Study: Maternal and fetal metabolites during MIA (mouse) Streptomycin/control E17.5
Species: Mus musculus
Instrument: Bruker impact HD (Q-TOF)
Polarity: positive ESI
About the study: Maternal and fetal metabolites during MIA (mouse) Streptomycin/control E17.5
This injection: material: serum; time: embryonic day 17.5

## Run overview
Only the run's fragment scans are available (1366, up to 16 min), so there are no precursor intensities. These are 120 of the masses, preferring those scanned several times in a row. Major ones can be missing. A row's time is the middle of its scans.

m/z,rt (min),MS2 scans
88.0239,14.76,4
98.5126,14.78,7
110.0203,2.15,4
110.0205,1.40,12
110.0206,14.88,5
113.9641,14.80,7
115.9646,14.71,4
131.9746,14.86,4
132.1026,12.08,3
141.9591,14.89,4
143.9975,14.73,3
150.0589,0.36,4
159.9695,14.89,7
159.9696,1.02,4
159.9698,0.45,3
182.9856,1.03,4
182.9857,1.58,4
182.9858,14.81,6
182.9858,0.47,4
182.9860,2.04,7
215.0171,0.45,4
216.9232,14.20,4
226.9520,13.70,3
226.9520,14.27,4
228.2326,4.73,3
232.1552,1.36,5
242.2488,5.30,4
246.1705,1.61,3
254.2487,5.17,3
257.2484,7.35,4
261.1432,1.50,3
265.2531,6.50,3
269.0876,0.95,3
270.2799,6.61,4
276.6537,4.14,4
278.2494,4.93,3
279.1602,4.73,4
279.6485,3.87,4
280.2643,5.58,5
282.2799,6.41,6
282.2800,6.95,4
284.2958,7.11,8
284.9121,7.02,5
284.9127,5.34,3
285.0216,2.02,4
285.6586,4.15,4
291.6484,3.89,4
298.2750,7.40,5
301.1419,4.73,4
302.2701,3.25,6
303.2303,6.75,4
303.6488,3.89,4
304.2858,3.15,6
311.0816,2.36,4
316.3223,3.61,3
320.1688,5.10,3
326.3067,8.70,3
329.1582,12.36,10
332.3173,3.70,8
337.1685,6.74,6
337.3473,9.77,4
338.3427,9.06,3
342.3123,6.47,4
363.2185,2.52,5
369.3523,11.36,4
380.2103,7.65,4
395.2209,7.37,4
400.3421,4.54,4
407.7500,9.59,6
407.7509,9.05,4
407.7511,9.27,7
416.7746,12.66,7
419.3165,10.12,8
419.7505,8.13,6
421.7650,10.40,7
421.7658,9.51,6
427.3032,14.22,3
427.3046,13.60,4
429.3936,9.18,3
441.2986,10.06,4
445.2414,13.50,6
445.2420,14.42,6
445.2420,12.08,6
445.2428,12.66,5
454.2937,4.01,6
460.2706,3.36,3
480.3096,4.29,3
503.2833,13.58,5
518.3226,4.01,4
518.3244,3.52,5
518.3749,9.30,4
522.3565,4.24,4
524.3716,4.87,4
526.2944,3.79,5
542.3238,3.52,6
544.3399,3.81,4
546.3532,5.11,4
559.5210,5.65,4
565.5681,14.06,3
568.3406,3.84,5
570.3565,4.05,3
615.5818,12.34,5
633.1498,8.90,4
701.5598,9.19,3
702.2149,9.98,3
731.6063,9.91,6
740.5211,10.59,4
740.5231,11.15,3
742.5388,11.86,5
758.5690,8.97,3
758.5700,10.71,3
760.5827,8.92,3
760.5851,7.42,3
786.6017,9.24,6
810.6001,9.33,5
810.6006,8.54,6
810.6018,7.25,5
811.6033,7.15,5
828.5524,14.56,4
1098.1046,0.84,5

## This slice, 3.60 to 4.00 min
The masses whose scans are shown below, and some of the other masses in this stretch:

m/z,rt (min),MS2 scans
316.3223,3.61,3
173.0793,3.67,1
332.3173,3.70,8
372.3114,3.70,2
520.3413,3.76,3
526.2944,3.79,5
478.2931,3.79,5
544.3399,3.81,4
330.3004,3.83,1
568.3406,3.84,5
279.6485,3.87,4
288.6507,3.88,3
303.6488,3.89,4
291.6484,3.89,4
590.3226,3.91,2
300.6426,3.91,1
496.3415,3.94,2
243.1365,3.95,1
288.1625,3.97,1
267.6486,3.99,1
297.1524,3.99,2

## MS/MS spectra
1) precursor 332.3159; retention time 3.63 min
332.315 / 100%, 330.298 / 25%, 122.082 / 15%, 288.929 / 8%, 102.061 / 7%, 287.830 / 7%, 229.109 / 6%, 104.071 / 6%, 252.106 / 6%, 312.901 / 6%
Ion formula probably C19H42NO3+.

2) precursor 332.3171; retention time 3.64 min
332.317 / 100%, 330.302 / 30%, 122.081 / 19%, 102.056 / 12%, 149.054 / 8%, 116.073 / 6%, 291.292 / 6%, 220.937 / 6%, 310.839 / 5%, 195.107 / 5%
Ion formula probably C19H42NO3+.

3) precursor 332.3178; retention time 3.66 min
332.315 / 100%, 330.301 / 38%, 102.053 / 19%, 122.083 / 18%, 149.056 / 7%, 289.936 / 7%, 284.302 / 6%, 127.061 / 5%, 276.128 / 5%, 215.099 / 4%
Ion formula probably C19H42NO3+. This scan alone may not settle the call.

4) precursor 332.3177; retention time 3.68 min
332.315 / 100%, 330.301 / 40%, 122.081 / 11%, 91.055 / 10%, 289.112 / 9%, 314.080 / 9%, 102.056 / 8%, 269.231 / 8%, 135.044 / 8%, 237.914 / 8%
Ion formula probably C19H42NO3+. This scan alone may not settle the call.

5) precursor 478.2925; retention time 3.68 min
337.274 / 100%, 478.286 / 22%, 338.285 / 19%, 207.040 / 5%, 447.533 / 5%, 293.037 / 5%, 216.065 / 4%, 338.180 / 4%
Fragments are those of a lysophosphatidylethanolamine. Mass fits LPE 18:2, C23H44NO7P, as [M+H]+.
Assigned peaks: 338.285: C17H41NO3P+ | 337.274: C21H37O3+

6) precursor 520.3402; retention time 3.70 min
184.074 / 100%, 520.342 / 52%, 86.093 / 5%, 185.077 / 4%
Lipid LPC 18:2 (C26H50NO7P, [M+H]+), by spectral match.
Assigned peaks: 520.342: C26H51NO7P+ (precursor) | 184.074: C5H15NO4P+

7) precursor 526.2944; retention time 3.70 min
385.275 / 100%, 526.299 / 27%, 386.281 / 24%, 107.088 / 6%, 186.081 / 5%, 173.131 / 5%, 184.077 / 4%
[M+H]+ of LPE 22:6, C27H44NO7P (rule-based lipid annotation).
Assigned peaks: 385.275: C25H37O3+ | 184.077: C12H10NO+

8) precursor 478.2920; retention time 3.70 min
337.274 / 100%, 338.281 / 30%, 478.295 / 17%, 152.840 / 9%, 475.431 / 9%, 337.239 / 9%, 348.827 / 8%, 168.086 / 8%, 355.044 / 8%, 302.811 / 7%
Ion formula C23H45NO7P+; adduct and structure open. Likely class: Glycerophospholipids.
Assigned peaks: 478.295: C23H45NO7P+ (precursor) | 338.281: C17H41NO3P+ | 337.274: C21H37O3+ | 337.239: C20H33O4+

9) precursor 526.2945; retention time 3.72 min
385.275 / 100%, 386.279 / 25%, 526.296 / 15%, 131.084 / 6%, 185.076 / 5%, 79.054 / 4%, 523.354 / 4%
lysophosphatidylethanolamine; LPE 22:6; C27H44NO7P; [M+H]+.
Assigned peaks: 526.296: C27H45NO7P+ (precursor) | 385.275: C25H37O3+ | 79.054: C6H7+

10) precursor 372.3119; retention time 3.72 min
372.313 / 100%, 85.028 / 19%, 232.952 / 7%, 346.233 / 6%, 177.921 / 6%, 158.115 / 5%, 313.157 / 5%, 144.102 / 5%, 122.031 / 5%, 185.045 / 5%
Ion formula probably C21H42NO4+.

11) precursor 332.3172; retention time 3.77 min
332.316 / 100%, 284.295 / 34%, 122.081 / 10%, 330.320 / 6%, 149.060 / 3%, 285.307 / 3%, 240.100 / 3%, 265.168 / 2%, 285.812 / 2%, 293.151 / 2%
Ion formula probably C19H42NO3+.
Assigned peaks: 332.316: C19H42NO3+ (precursor) | 284.295: C18H38NO+ | 122.081: C4H12NO3+

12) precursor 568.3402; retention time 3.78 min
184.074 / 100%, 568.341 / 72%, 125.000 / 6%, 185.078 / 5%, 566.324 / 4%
Ion formula C30H51NO7P+; adduct and structure open. Likely class: Glycerophospholipids.
Assigned peaks: 568.341: C30H51NO7P+ (precursor) | 184.074: C5H15NO4P+ | 125.000: C2H6O4P+

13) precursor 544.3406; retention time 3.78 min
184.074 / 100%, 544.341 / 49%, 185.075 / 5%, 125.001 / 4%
C28H51NO7P+; most likely C28H50NO7P as [M+H]+. No structure assigned.
Assigned peaks: 544.341: C28H51NO7P+ (precursor) | 184.074: C5H15NO4P+ | 125.001: C2H6O4P+

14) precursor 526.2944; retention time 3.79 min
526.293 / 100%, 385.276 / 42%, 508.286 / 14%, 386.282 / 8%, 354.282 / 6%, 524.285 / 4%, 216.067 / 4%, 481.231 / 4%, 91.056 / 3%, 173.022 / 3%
Level 3: LPE 22:6 | C27H44NO7P | [M+H]+.
Assigned peaks: 526.293: C27H45NO7P+ (precursor) | 508.286: C27H43NO6P+ | 385.276: C25H37O3+ | 354.282: C24H36NO+ | 216.067: C12H10NO3+ | 173.022: C3H10O6P+

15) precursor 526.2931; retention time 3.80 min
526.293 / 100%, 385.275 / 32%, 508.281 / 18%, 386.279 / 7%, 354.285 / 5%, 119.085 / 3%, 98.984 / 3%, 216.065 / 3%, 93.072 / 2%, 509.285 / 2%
lysophosphatidylethanolamine; LPE 22:6; C27H44NO7P; [M+H]+.
Assigned peaks: 526.293: C27H45NO7P+ (precursor) | 508.281: C27H43NO6P+ | 385.275: C25H37O3+ | 119.085: C9H11+ | 98.984: H4O4P+

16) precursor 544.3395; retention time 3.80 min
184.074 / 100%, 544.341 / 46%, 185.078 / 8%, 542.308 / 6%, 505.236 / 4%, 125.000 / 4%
[M+H]+ of LPC 20:4, C28H50NO7P (rule-based lipid annotation). Double-bond position and branching are not determined.
Assigned peaks: 544.341: C28H51NO7P+ (precursor) | 184.074: C5H15NO4P+ | 125.000: C2H6O4P+

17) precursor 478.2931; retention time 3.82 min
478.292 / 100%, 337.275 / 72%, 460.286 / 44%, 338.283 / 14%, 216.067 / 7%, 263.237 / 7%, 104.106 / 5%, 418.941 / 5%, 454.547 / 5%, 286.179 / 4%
Lipid: LPE 18:2 (C23H44NO7P, [M+H]+).
Assigned peaks: 478.292: C23H45NO7P+ (precursor) | 460.286: C23H43NO6P+ | 338.283: C17H41NO3P+ | 337.275: C21H37O3+ | 286.179: C11H29NO5P+ | 263.237: C18H31O+ | 216.067: C12H10NO3+

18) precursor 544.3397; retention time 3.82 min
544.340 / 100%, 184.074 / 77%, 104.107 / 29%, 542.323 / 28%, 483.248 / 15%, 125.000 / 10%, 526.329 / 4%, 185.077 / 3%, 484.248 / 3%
[M+H]+ of LPC 20:4, C28H50NO7P.
Assigned peaks: 544.340: C28H51NO7P+ (precursor) | 526.329: C28H49NO6P+ | 184.074: C5H15NO4P+ | 125.000: C2H6O4P+ | 104.107: C5H14NO+

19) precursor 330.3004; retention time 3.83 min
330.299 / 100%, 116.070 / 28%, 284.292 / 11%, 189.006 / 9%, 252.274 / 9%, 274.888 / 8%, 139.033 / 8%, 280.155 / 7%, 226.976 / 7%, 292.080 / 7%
Ion formula probably C19H40NO3+.

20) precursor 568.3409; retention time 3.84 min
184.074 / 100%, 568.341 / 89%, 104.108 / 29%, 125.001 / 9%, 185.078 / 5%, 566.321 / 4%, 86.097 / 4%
[M+H]+ of LPC 22:6, C30H50NO7P (rule-based lipid annotation).
Assigned peaks: 568.341: C30H51NO7P+ (precursor) | 184.074: C5H15NO4P+ | 125.001: C2H6O4P+ | 104.108: C5H14NO+ | 86.097: C5H12N+

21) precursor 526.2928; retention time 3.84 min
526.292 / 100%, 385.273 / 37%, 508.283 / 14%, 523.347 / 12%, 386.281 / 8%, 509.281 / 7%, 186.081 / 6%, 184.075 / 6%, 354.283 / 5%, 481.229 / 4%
Ion formula C27H45NO7P+; adduct and structure open.

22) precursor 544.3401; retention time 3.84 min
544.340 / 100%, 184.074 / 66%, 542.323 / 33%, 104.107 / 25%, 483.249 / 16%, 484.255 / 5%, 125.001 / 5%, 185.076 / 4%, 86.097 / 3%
[M+H]+ of LPC 20:4, C28H50NO7P.
Assigned peaks: 544.340: C28H51NO7P+ (precursor) | 184.074: C5H15NO4P+ | 125.001: C2H6O4P+ | 104.107: C5H14NO+ | 86.097: C5H12N+

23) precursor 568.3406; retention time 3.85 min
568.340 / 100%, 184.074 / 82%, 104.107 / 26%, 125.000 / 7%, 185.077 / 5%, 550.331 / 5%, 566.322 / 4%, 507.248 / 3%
[M+H]+ of LPC 22:6, C30H50NO7P (rule-based lipid annotation).
Assigned peaks: 568.340: C30H51NO7P+ (precursor) | 550.331: C30H49NO6P+ | 184.074: C5H15NO4P+ | 125.000: C2H6O4P+ | 104.107: C5H14NO+

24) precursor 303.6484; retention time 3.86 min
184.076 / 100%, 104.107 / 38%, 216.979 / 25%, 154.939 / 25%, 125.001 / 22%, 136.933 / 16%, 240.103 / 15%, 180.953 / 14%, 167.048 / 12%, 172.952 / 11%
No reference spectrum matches. No formula scored well.

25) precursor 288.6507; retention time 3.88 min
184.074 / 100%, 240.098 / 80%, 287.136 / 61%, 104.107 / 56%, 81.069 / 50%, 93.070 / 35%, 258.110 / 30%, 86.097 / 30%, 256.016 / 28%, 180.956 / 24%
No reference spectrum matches. No formula scored well.

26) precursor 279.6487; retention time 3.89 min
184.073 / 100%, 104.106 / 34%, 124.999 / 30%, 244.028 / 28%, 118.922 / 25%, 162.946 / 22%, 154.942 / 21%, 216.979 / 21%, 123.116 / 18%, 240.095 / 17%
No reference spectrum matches. No formula scored well.

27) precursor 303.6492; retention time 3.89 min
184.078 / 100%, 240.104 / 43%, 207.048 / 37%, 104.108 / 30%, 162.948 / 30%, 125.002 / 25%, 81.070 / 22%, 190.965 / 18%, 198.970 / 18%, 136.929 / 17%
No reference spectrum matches. No formula scored well.

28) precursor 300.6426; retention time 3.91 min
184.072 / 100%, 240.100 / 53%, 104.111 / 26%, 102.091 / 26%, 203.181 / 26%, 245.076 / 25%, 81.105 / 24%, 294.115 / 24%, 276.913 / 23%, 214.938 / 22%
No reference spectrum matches. No formula scored well.

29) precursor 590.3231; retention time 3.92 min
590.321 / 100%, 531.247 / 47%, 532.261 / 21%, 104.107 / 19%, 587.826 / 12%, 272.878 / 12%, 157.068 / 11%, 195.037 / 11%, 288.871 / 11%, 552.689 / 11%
Appears at about the same time as scan 20, and together they fit one molecule, C30H50NO7P, as [M+H]+ there and [M+Na]+ here. A weak lead: LPC 22:6, C30H50NO7P, [M+Na]+.

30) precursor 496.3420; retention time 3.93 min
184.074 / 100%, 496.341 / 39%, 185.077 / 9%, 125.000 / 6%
Ion formula C24H51NO7P+; adduct and structure open. Likely class: Glycerophospholipids.
Assigned peaks: 496.341: C24H51NO7P+ (precursor) | 184.074: C5H15NO4P+ | 125.000: C2H6O4P+

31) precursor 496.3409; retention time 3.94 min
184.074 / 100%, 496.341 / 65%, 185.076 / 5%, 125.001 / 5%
Ion formula C24H51NO7P+; adduct and structure open. Likely class: Glycerophospholipids.
Assigned peaks: 496.341: C24H51NO7P+ (precursor) | 184.074: C5H15NO4P+

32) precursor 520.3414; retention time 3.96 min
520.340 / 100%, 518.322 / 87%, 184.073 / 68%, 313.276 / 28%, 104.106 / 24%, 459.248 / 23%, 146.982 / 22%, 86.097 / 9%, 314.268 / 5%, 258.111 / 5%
Ion formula C26H51NO7P+; adduct and structure open.

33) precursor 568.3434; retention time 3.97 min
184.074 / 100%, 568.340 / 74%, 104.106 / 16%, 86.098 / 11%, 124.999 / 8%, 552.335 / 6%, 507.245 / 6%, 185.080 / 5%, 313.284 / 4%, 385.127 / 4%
Level 3: LPC 22:6 | C30H50NO7P | [M+H]+.
Assigned peaks: 568.340: C30H51NO7P+ (precursor) | 184.074: C5H15NO4P+ | 124.999: C2H6O4P+ | 104.106: C5H14NO+ | 86.098: C5H12N+

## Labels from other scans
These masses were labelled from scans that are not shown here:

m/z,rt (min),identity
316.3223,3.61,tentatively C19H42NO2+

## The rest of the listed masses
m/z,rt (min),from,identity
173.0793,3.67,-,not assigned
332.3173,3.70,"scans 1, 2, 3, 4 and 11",tentatively C19H42NO3+
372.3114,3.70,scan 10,tentatively C21H42NO4+
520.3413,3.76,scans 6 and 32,"putatively LPC 18:2, C26H50NO7P [M+H]+"
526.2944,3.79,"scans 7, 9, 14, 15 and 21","LPE 22:6, C27H44NO7P [M+H]+"
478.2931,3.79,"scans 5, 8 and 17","LPE 18:2, C23H44NO7P [M+H]+"
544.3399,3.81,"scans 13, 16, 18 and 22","LPC 20:4, C28H50NO7P [M+H]+"
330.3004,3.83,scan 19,tentatively C19H40NO3+
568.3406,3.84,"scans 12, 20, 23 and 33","LPC 22:6, C30H50NO7P [M+H]+"
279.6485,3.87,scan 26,not assigned
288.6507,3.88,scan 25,not assigned
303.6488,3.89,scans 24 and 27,not assigned
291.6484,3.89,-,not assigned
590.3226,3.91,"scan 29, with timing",probably [M+Na]+ of the molecule that gives 568.3406 (LPC 22:6)
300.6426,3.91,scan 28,not assigned
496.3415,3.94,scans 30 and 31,C24H51NO7P+
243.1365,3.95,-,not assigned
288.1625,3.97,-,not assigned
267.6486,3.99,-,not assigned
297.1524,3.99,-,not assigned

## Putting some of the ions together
- At 3.84 min, 2 masses probably come from one molecule, LPC 22:6 (C30H50NO7P): 568.3406 [M+H]+ and 590.3226 [M+Na]+.